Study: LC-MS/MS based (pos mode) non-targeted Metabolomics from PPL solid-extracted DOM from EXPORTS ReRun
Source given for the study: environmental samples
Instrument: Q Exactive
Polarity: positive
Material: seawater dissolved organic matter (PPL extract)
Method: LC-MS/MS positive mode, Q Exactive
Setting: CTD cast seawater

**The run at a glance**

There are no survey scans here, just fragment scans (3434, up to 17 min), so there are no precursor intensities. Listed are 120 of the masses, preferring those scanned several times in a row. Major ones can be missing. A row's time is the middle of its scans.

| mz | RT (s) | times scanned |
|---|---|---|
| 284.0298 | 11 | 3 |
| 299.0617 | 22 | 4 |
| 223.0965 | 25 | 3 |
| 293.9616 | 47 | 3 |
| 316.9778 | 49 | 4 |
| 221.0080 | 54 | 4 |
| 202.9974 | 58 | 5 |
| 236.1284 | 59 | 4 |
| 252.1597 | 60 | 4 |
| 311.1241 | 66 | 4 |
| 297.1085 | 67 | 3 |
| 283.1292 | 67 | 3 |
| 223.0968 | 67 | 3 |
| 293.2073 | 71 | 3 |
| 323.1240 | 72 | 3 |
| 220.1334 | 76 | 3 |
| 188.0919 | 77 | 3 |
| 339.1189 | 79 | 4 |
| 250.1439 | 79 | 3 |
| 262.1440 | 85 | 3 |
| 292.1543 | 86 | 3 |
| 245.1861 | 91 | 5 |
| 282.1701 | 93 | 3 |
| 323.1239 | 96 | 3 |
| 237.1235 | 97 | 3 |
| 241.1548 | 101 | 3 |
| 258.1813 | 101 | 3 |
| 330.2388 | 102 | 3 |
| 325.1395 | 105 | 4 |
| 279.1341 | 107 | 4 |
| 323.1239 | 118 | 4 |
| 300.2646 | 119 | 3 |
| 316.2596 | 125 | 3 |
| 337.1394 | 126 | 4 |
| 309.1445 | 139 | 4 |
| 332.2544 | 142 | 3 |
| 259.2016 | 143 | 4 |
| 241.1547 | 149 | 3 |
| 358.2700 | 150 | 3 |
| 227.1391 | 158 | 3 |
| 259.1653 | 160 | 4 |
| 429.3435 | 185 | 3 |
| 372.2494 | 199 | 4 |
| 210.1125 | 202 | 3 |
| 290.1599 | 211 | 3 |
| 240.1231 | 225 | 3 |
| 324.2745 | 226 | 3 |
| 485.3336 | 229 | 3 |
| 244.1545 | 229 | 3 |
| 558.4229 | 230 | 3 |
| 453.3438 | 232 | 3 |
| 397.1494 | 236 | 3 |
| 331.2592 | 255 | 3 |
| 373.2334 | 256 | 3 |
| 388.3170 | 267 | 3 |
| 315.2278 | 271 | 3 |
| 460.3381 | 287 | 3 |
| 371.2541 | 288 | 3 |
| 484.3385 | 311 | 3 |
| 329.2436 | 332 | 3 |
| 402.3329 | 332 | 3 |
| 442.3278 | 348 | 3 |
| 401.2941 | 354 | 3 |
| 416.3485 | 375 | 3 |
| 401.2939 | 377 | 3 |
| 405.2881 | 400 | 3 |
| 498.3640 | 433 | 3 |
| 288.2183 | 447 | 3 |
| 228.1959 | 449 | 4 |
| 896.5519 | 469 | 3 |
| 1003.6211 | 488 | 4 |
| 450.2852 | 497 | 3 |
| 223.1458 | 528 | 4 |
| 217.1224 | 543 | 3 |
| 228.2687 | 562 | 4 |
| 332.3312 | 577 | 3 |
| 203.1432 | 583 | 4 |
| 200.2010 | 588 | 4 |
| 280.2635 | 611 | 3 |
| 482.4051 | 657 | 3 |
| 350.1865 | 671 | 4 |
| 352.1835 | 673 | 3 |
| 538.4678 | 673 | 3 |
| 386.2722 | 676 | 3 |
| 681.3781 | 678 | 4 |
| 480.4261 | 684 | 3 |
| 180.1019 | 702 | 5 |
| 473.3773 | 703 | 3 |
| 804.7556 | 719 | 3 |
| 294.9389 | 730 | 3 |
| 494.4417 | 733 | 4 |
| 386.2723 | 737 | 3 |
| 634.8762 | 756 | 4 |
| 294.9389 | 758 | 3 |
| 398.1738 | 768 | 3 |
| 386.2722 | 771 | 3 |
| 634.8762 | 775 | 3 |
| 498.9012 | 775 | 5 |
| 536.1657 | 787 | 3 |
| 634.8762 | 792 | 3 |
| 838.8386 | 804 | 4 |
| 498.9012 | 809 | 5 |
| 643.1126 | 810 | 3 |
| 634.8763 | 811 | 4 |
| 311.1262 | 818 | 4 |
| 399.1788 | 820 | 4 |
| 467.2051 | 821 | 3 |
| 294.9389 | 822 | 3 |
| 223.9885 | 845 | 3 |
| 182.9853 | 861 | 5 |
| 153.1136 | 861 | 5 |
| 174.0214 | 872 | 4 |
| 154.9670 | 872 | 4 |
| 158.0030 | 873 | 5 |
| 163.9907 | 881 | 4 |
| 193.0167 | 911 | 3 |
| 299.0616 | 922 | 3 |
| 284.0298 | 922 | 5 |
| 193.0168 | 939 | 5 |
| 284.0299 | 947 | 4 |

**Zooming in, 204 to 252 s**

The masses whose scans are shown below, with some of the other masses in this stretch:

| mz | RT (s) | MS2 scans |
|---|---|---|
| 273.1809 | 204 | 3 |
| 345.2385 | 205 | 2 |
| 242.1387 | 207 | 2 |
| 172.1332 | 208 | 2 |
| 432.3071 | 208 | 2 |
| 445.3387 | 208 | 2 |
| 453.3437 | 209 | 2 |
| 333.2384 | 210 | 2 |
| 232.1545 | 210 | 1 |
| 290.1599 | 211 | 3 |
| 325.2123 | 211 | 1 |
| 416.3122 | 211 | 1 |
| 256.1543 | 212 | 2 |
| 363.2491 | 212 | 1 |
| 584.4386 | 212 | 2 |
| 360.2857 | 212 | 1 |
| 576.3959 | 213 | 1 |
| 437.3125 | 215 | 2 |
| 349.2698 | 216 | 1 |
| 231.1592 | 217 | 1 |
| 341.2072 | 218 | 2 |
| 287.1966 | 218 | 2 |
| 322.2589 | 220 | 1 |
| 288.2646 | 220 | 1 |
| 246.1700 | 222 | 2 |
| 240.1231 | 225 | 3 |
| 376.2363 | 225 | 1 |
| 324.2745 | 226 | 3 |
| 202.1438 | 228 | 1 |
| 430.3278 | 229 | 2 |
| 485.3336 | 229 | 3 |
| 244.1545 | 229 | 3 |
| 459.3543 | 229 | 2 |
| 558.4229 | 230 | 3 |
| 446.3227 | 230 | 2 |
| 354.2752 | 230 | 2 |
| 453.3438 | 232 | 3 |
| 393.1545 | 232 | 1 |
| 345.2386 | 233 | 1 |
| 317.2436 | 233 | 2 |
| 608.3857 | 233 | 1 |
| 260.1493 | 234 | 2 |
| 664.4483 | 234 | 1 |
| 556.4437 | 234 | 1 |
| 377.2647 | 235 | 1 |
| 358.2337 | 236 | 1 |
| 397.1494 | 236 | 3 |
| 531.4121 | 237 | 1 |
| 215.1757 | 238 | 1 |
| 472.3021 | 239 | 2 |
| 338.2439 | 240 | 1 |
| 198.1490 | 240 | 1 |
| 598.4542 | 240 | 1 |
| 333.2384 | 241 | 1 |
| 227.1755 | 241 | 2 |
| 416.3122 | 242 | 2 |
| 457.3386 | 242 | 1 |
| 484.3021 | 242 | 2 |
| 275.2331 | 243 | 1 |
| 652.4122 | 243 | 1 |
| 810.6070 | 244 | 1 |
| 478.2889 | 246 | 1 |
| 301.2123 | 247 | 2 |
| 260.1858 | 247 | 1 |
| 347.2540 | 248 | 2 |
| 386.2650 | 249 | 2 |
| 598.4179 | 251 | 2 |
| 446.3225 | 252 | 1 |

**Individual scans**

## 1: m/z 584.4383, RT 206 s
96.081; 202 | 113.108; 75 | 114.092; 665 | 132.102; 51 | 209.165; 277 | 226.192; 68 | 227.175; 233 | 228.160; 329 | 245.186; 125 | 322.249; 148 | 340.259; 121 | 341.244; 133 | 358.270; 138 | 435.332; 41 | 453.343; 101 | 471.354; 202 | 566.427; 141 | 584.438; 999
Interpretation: Likely NCCCCCC(=O)NCCCCCC(=O)NCCCCCC(=O)NCCCCCC(=O)NCCCCCC(=O)O (C30H57N5O6, [M+H]+). Class: Fatty Acyls.
Assigned peaks: 584.438 = precursor | 566.427 = C30H56N5O5+ (H2O lost) | 471.354 = C24H47N4O5+ from *NCCCCCC(=O)NCCCCCC(=O)NCCCCCC(=O)NCCCCCC(=O)O | 358.270 = C18H36N3O4+ from *NCCCCCC(=O)NCCCCCC(=O)NCCCCCC(=O)O | 341.244 = C18H33N2O4+ from *CCCCCC(=O)NCCCCCC(=O)NCCCCCC(=O)O | 340.259 = C18H34N3O3+ from *C(=O)CCCCCNC(=O)CCCCCNC(=O)CCCCCN | 322.249 = C18H32N3O2+ | 245.186 = C12H25N2O3+ from *NCCCCCC(=O)NCCCCCC(=O)O | 228.160 = C12H22NO3+ from *CCCCCC(=O)NCCCCCC(=O)O | 227.175 = C12H23N2O2+ from *C(=O)CCCCCNC(=O)CCCCCN | 226.192 = C12H24N3O+ | 209.165 = C12H21N2O+ | 132.102 = C6H14NO2+ from *NCCCCCC(=O)O | 114.092 = C6H12NO+ from *C(=O)CCCCCN | 113.108 = C6H13N2+ | 96.081 = C6H10N+
Structure candidates for C30H57N5O6 [M+H]+, most likely first: NCCCCCC(=O)NCCCCCC(=O)NCCCCCC(=O)NCCCCCC(=O)NCCCCCC(=O)O: 80% | something else: 20%

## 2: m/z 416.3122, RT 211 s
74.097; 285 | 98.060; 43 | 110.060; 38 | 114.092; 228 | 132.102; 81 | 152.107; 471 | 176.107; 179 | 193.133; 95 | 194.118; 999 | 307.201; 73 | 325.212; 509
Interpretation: Small ions: 152.107 C9H14NO+, 132.102 C6H14NO2+, 114.092 C6H12NO+, 74.097 C4H12N+.

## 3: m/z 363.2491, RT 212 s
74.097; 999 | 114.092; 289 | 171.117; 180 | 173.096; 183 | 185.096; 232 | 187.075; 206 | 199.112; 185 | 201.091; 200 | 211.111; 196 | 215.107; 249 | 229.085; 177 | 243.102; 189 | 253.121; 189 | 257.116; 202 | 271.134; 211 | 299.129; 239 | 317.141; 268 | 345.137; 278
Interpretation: Best ion formula, uncertain: C17H35N2O6+. This ion alone may not settle the call.

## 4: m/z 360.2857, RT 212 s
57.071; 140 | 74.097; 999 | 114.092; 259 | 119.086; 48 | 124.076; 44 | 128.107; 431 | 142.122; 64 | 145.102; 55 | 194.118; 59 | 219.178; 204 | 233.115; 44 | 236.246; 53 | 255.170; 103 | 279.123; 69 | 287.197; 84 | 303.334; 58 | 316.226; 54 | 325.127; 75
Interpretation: Formula candidates: C18H38N3O4+, score 0.57. Assuming C18H38N3O4+: assigned ions: 287.197 C14H27N2O4+, 194.118 C11H16NO2+, 145.102 C11H13+, 142.122 C8H16NO+, 128.107 C7H14NO+, 124.076 C7H10NO+, 119.086 C9H11+, 114.092 C6H12NO+, 74.097 C4H12N+, 57.071 C4H9+.

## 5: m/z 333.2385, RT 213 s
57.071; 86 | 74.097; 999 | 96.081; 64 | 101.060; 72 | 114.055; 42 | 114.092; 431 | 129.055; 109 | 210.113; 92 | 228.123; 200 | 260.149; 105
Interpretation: Small ions: 129.055 C6H9O3+, 114.092 C6H12NO+, 101.060 C5H9O2+, 96.081 C6H10N+, 74.097 C4H12N+. Formula candidates: C16H33N2O5+, score 0.49.

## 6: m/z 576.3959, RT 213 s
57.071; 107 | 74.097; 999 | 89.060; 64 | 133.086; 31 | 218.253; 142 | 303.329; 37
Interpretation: Small ions: 89.060 C4H9O2+, 74.097 C4H12N+.

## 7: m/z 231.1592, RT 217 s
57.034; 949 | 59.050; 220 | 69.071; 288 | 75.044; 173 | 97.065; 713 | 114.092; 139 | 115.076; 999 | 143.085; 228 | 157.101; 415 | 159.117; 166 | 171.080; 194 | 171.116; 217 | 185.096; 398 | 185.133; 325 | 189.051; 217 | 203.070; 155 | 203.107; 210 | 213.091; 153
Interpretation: Best ion formula, uncertain: C12H23O4+. This spectrum alone may not be enough to confirm it.
Assigned peaks: 159.117 = C12H15+ | 143.085 = C11H11+ | 115.076 = C6H11O2+ (C6H12O2 lost) | 97.065 = C6H9O+ (C6H14O3 lost) | 75.044 = C3H7O2+ (C9H16O2 lost) | 69.071 = C5H9+ (C7H14O4 lost) | 59.050 = C3H7O+ (C9H16O3 lost) | 57.034 = C3H5O+ (C9H18O3 lost)

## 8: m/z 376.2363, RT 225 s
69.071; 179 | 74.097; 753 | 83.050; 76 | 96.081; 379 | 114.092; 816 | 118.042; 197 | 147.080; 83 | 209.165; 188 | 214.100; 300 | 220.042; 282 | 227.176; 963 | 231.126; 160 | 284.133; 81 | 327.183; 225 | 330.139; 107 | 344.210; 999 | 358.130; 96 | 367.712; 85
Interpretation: Neutral losses: CH4O to 344.210. Small ions: 114.092 C6H12NO+, 96.081 C6H10N+, 83.050 C5H7O+, 74.097 C4H12N+.

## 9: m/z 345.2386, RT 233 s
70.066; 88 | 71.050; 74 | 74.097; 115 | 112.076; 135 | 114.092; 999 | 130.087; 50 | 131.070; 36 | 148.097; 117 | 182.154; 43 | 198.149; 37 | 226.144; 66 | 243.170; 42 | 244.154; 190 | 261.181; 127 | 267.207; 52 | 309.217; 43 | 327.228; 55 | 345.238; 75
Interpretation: Likely formula C17H32N2O5 ([M+H]+, ion C17H33N2O5+).
Assigned peaks: 345.238 = precursor | 327.228 = C17H31N2O4+ (H2O lost) | 309.217 = C17H29N2O3+ (2 H2O lost) | 267.207 = C15H27N2O2+ (C2H6O3 lost) | 261.181 = C12H25N2O4+ (C5H8O lost) | 244.154 = C12H22NO4+ (C5H11NO lost) | 243.170 = C12H23N2O3+ (C5H10O2 lost) | 226.144 = C12H20NO3+ (C5H13NO2 lost) | 182.154 = C11H20NO+ (C6H13NO4 lost) | 148.097 = C6H14NO3+ (C11H19NO2 lost) | 130.087 = C6H12NO2+ | 114.092 = C6H12NO+ | 112.076 = C6H10NO+ | 74.097 = C4H12N+ | 71.050 = C4H7O+ | 70.066 = C4H8N+

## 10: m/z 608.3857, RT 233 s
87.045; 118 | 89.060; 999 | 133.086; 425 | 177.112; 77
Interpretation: HO-PEG13-OH, OCCOCCOCCOCCOCCOCCOCCOCCOCCOCCOCCOCCOCCO; C26H54O14, [M+NH4]+. No standard was run. Class: Organooxygen compounds.
Assigned peaks: 177.112 = C8H17O4+ from *CCOCCOCCOCCO | 133.086 = C6H13O3+ from *CCOCCOCCO | 89.060 = C4H9O2+ from *CCOCCO | 87.045 = C4H7O2+
Structure candidates for C26H54O14 [M+NH4]+, most likely first: HO-PEG13-OH, OCCOCCOCCOCCOCCOCCOCCOCCOCCOCCOCCOCCOCCO: 97% | something else: 3%

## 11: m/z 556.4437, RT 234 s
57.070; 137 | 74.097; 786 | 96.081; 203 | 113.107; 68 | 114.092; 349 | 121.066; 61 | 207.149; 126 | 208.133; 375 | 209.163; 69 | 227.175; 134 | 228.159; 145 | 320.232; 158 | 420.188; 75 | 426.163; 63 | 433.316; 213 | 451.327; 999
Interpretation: Best ion formula, uncertain: C29H58N5O5+. This ion alone may not settle the call.
Assigned peaks: 228.159 = C12H22NO3+ | 208.133 = C12H18NO2+ | 114.092 = C6H12NO+ | 113.107 = C6H13N2+ | 96.081 = C6H10N+ | 74.097 = C4H12N+ | 57.070 = C4H9+

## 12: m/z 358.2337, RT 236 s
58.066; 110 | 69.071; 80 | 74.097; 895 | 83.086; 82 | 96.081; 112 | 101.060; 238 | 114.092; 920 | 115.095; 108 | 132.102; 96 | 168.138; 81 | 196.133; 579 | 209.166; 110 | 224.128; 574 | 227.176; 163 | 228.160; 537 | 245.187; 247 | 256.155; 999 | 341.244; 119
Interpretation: Best ion formula, uncertain: C17H32N3O5+. This ion alone may not settle the call.
Assigned peaks: 256.155 = C13H22NO4+ (C4H10N2O lost) | 245.187 = C12H25N2O3+ (C5H7NO2 lost) | 228.160 = C12H22NO3+ (C5H10N2O2 lost) | 227.176 = C12H23N2O2+ (C5H9NO3 lost) | 224.128 = C12H18NO3+ (C5H14N2O2 lost) | 209.166 = C12H21N2O+ (C5H11NO4 lost) | 196.133 = C11H18NO2+ (C6H14N2O3 lost) | 168.138 = C10H18NO+ (C7H14N2O4 lost) | 132.102 = C6H14NO2+ | 114.092 = C6H12NO+ | 101.060 = C5H9O2+ | 96.081 = C6H10N+ | 83.086 = C6H11+ | 74.097 = C4H12N+ | 69.071 = C5H9+ | 58.066 = C3H8N+

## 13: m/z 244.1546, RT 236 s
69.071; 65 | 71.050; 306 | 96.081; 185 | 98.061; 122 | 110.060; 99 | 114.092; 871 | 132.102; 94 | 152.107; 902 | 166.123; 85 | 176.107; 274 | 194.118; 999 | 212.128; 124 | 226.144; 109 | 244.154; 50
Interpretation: Composition C12H22NO4+; not identified further. Class: Fatty Acyls.
Assigned peaks: 244.154 = precursor | 226.144 = C12H20NO3+ (H2O lost) | 212.128 = C11H18NO3+ (CH4O lost) | 194.118 = C11H16NO2+ | 176.107 = C11H14NO+ | 166.123 = C10H16NO+ (C2H6O3 lost) | 152.107 = C9H14NO+ (C3H8O3 lost) | 132.102 = C6H14NO2+ (C6H8O2 lost) | 114.092 = C6H12NO+ (C6H10O3 lost) | 110.060 = C6H8NO+ (C6H14O3 lost) | 98.061 = C5H8NO+ (C7H14O3 lost) | 96.081 = C6H10N+ (C6H12O4 lost) | 71.050 = C4H7O+ (C8H15NO3 lost) | 69.071 = C5H9+ (C7H13NO4 lost)

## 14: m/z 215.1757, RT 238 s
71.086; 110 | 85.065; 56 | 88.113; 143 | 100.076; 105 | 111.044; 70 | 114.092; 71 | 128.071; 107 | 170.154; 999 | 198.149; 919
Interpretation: Likely formula C11H22N2O2 ([M+H]+, ion C11H23N2O2+). Class: Fatty Acyls.
Assigned peaks: 198.149 = C11H20NO2+ (NH3 lost) | 170.154 = C10H20NO+ (CH3NO lost) | 128.071 = C6H10NO2+ (C5H13N lost) | 114.092 = C6H12NO+ (C5H11NO lost) | 111.044 = C6H7O2+ | 100.076 = C5H10NO+ (C6H13NO lost) | 88.113 = C5H14N+ (C6H9NO2 lost) | 85.065 = C5H9O+ (C6H14N2O lost) | 71.086 = C5H11+ (C6H12N2O2 lost)
Structure candidates for C11H22N2O2 [M+H]+, most likely first: N'-pentylhexanediamide, CCCCCNC(=O)CCCCC(N)=O: 38% | CCC(C)CNC(=O)CCCCC(N)=O (in silico): 7% | N'-(3-methylbutyl)hexanediamide, CC(C)CCNC(=O)CCCCC(N)=O: 4% | something else: 51%

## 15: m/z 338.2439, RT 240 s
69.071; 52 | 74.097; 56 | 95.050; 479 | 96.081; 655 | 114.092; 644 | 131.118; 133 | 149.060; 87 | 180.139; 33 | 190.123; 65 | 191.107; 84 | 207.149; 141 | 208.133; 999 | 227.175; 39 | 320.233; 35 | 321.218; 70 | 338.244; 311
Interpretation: Composition C18H32N3O3+; not identified further.
Assigned peaks: 338.244 = precursor | 321.218 = C18H29N2O3+ (NH3 lost) | 208.133 = C12H18NO2+ (C6H14N2O lost) | 207.149 = C12H19N2O+ (C6H13NO2 lost) | 191.107 = C12H15O2+ (C6H17N3O lost) | 190.123 = C12H16NO+ (C6H16N2O2 lost) | 149.060 = C9H9O2+ (C9H23N3O lost) | 131.118 = C6H15N2O+ | 114.092 = C6H12NO+ | 96.081 = C6H10N+ | 95.050 = C6H7O+ | 74.097 = C4H12N+ | 69.071 = C5H9+

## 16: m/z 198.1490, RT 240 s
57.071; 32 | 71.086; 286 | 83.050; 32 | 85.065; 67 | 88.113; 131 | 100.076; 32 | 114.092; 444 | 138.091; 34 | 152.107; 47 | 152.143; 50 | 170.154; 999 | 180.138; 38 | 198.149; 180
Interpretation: Appears at about the same time as scan 14, and together they fit one molecule, C11H22N2O2, as [M+H]+ there and [M+H-NH3]+ here. So this ion is probably C11H20NO2+.
Assigned peaks: 198.149 = precursor | 170.154 = C10H20NO+ (CO lost) | 152.143 = C10H18N+ (CH2O2 lost) | 152.107 = C9H14NO+ (C2H6O lost) | 114.092 = C6H12NO+ (C5H8O lost) | 88.113 = C5H14N+ (C6H6O2 lost) | 85.065 = C5H9O+ (C6H11NO lost) | 71.086 = C5H11+ (C6H9NO2 lost)

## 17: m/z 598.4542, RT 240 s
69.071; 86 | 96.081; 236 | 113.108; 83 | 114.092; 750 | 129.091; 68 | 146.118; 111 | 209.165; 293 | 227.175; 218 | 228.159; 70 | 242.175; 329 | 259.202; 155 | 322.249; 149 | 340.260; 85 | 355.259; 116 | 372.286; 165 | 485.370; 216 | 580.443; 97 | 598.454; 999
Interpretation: Likely formula C31H59N5O6 ([M+H]+, ion C31H60N5O6+).
Assigned peaks: 598.454 = precursor | 580.443 = C31H58N5O5+ (H2O lost) | 485.370 = C25H49N4O5+ (C6H11NO lost) | 372.286 = C19H38N3O4+ | 355.259 = C19H35N2O4+ | 340.260 = C18H34N3O3+ | 322.249 = C18H32N3O2+ | 259.202 = C13H27N2O3+ | 242.175 = C13H24NO3+ | 228.159 = C12H22NO3+ | 227.175 = C12H23N2O2+ | 209.165 = C12H21N2O+ | 146.118 = C7H16NO2+ | 129.091 = C7H13O2+ | 114.092 = C6H12NO+ | 113.108 = C6H13N2+ | 96.081 = C6H10N+ | 69.071 = C5H9+
Structure candidates for C31H59N5O6 [M+H]+, most likely first: COC(=O)CCCCCNC(=O)CCCCCNC(=O)CCCCCNC(=O)CCCCCNC(=O)CCCCCN (in silico): 18% | something else: 82%

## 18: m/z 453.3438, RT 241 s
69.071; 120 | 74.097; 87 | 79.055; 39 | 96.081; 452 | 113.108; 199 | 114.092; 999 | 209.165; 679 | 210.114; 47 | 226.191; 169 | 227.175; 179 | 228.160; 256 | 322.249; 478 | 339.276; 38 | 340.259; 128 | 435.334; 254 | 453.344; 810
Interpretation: Composition C24H45N4O4+; not identified further. Class: Lactams.
Assigned peaks: 453.344 = precursor | 435.334 = C24H43N4O3+ (H2O lost) | 322.249 = C18H32N3O2+ (C6H13NO2 lost) | 228.160 = C12H22NO3+ | 227.175 = C12H23N2O2+ | 226.191 = C12H24N3O+ | 210.114 = C11H16NO3+ | 209.165 = C12H21N2O+ | 114.092 = C6H12NO+ | 113.108 = C6H13N2+ | 96.081 = C6H10N+ | 74.097 = C4H12N+ | 69.071 = C5H9+

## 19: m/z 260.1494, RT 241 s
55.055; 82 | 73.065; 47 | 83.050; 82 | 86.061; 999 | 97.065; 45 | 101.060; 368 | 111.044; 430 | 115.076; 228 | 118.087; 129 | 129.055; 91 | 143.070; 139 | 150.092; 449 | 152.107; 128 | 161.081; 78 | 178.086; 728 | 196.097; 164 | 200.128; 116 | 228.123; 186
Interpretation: Likely formula C12H21NO5 ([M+H]+, ion C12H22NO5+).
Assigned peaks: 228.123 = C11H18NO4+ (CH4O lost) | 200.128 = C10H18NO3+ (C2H4O2 lost) | 196.097 = C10H14NO3+ | 178.086 = C10H12NO2+ | 161.081 = C7H13O4+ (C5H9NO lost) | 152.107 = C9H14NO+ (C3H8O4 lost) | 150.092 = C9H12NO+ | 143.070 = C7H11O3+ (C5H11NO2 lost) | 129.055 = C6H9O3+ (C6H13NO2 lost) | 118.087 = C5H12NO2+ (C7H10O3 lost) | 115.076 = C6H11O2+ (C6H11NO3 lost) | 111.044 = C6H7O2+ (C6H15NO3 lost) | 101.060 = C5H9O2+ (C7H13NO3 lost) | 97.065 = C6H9O+ (C6H13NO4 lost) | 86.061 = C4H8NO+ (C8H14O4 lost) | 83.050 = C5H7O+ (C7H15NO4 lost) | 73.065 = C4H9O+ (C8H13NO4 lost) | 55.055 = C4H7+

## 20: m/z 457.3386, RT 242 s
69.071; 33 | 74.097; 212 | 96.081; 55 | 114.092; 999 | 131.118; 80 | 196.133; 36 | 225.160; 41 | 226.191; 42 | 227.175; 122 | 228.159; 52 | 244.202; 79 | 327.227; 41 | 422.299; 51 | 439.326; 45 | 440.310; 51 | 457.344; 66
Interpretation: Likely formula C23H44N4O5 ([M+H]+, ion C23H45N4O5+).
Assigned peaks: 457.344 = precursor | 244.202 = C12H26N3O2+ | 228.159 = C12H22NO3+ | 227.175 = C12H23N2O2+ | 226.191 = C12H24N3O+ | 225.160 = C12H21N2O2+ | 131.118 = C6H15N2O+ | 114.092 = C6H12NO+ | 96.081 = C6H10N+ | 74.097 = C4H12N+

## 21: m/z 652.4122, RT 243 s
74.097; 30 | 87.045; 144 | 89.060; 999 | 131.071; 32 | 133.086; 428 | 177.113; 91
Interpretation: Tentative: HO-PEG14-OH (C28H58O15, [M+NH4]+), OCCOCCOCCOCCOCCOCCOCCOCCOCCOCCOCCOCCOCCOCCO, or a close isomer.
Assigned peaks: 177.113 = C8H17O4+ | 133.086 = C6H13O3+ | 131.071 = C6H11O3+ | 89.060 = C4H9O2+ | 87.045 = C4H7O2+

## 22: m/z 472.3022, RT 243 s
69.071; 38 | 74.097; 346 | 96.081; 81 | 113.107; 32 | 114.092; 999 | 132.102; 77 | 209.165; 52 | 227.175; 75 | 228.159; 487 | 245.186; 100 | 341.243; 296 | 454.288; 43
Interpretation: Likely formula C23H41N3O7 ([M+H]+, ion C23H42N3O7+).
Assigned peaks: 341.243 = C18H33N2O4+ (C5H9NO3 lost) | 245.186 = C12H25N2O3+ | 228.159 = C12H22NO3+ | 209.165 = C12H21N2O+ | 132.102 = C6H14NO2+ | 114.092 = C6H12NO+ | 96.081 = C6H10N+ | 74.097 = C4H12N+

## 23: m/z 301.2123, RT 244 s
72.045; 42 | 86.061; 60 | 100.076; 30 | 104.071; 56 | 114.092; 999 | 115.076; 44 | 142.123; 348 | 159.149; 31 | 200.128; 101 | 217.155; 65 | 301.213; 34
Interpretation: Composition C15H29N2O4+; not identified further.
Assigned peaks: 301.213 = precursor | 217.155 = C10H21N2O3+ (C5H8O lost) | 200.128 = C10H18NO3+ (C5H11NO lost) | 142.123 = C8H16NO+ (C7H13NO3 lost) | 115.076 = C6H11O2+ (C9H18N2O2 lost) | 114.092 = C6H12NO+ (C9H17NO3 lost) | 104.071 = C4H10NO2+ (C11H19NO2 lost) | 86.061 = C4H8NO+ | 72.045 = C3H6NO+

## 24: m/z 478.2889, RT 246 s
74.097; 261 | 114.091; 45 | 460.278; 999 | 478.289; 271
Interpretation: Small ions: 74.097 C4H12N+. Formula candidates: C29H40N3OS+, score 0.34; C23H41N3NaO6+, score 0.23.

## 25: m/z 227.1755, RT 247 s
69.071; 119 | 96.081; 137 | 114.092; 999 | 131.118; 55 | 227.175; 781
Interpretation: Composition C12H23N2O2+; not identified further.
Assigned peaks: 227.175 = precursor | 131.118 = C6H15N2O+ (C6H8O lost) | 114.092 = C6H12NO+ (C6H11NO lost) | 96.081 = C6H10N+ (C6H13NO2 lost) | 69.071 = C5H9+ (C7H14N2O2 lost)

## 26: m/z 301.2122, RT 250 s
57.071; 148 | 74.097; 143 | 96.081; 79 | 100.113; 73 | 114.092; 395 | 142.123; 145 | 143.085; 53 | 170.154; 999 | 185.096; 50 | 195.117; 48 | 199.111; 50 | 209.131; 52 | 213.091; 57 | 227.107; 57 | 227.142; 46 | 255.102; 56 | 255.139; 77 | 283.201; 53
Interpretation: Likely formula C15H28N2O4 ([M+H]+, ion C15H29N2O4+). Class: Fatty Acyls.
Assigned peaks: 170.154 = C10H20NO+ (C5H9NO3 lost) | 143.085 = C11H11+ | 142.123 = C8H16NO+ (C7H13NO3 lost) | 114.092 = C6H12NO+ (C9H17NO3 lost) | 100.113 = C6H14N+ | 96.081 = C6H10N+ | 74.097 = C4H12N+ | 57.071 = C4H9+

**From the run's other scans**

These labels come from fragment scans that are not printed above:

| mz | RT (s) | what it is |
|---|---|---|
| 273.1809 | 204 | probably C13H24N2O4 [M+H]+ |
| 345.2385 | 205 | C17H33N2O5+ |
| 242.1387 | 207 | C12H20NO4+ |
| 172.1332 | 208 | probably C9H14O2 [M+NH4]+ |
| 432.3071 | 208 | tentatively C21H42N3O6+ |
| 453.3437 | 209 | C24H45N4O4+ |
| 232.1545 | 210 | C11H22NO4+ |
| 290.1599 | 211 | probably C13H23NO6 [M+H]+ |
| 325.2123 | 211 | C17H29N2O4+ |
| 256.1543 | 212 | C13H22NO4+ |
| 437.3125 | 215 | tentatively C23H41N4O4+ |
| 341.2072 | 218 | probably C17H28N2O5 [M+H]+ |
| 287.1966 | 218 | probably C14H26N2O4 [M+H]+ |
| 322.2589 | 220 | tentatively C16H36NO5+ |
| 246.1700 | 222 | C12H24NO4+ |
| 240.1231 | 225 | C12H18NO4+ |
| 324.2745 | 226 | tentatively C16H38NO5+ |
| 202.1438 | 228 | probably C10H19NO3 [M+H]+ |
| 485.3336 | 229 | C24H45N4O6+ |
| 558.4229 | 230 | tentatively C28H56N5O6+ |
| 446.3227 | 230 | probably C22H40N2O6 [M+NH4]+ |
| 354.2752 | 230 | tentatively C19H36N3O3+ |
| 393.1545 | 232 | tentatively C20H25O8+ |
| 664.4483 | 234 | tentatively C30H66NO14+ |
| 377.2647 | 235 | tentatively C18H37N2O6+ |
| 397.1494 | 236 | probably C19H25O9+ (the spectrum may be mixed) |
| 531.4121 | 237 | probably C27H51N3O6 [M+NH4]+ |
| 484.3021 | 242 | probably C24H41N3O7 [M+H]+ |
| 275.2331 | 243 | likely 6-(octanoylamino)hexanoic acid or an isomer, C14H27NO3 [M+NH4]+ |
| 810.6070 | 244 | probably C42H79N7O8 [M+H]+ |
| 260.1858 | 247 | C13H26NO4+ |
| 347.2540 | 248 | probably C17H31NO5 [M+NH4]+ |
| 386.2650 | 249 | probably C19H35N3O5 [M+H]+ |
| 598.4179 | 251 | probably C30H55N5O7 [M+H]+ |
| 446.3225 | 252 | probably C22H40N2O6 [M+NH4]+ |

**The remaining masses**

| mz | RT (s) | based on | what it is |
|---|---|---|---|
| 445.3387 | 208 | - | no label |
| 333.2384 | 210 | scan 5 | no label |
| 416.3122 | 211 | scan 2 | no label |
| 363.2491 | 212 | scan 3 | tentatively C17H35N2O6+ |
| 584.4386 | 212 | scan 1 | likely NCCCCCC(=O)NCCCCCC(=O)NCCCCCC(=O)NCCCCCC(=O)NCCCCCC(=O)O, C30H57N5O6 [M+H]+, usually a lab contaminant |
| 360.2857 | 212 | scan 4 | no label |
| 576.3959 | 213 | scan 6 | no label |
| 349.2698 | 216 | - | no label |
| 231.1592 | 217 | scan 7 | tentatively C12H23O4+ |
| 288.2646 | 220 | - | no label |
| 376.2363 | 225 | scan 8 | no label |
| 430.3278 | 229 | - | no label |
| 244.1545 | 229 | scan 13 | C12H22NO4+ |
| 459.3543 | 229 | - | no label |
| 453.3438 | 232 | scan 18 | C24H45N4O4+ |
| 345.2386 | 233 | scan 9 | probably C17H32N2O5 [M+H]+ |
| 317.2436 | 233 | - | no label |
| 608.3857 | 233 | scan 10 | HO-PEG13-OH, C26H54O14 [M+NH4]+, usually a lab contaminant |
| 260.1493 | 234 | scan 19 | probably C12H21NO5 [M+H]+ |
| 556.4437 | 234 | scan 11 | tentatively C29H58N5O5+ |
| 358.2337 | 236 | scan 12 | tentatively C17H32N3O5+ |
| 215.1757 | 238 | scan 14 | probably C11H22N2O2 [M+H]+ |
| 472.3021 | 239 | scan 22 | probably C23H41N3O7 [M+H]+ |
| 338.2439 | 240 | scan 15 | C18H32N3O3+ |
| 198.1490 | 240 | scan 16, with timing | probably [M+H-NH3]+ of the molecule that gives 215.1757 (C11H22N2O2) |
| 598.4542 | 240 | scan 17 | probably C31H59N5O6 [M+H]+ |
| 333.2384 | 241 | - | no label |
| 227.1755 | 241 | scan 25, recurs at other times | C12H23N2O2+ (perhaps background, or a peak's tail) |
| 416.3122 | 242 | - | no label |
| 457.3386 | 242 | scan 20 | probably C23H44N4O5 [M+H]+ |
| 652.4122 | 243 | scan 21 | tentatively HO-PEG14-OH or an isomer, C28H58O15 [M+NH4]+, usually a lab contaminant |
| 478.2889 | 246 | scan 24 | no label |
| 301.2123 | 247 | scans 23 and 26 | probably C15H28N2O4 [M+H]+ |

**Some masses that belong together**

- At 238 s, 2 masses probably come from one molecule, C11H22N2O2: 215.1757 [M+H]+ and 198.1490 [M+H-NH3]+.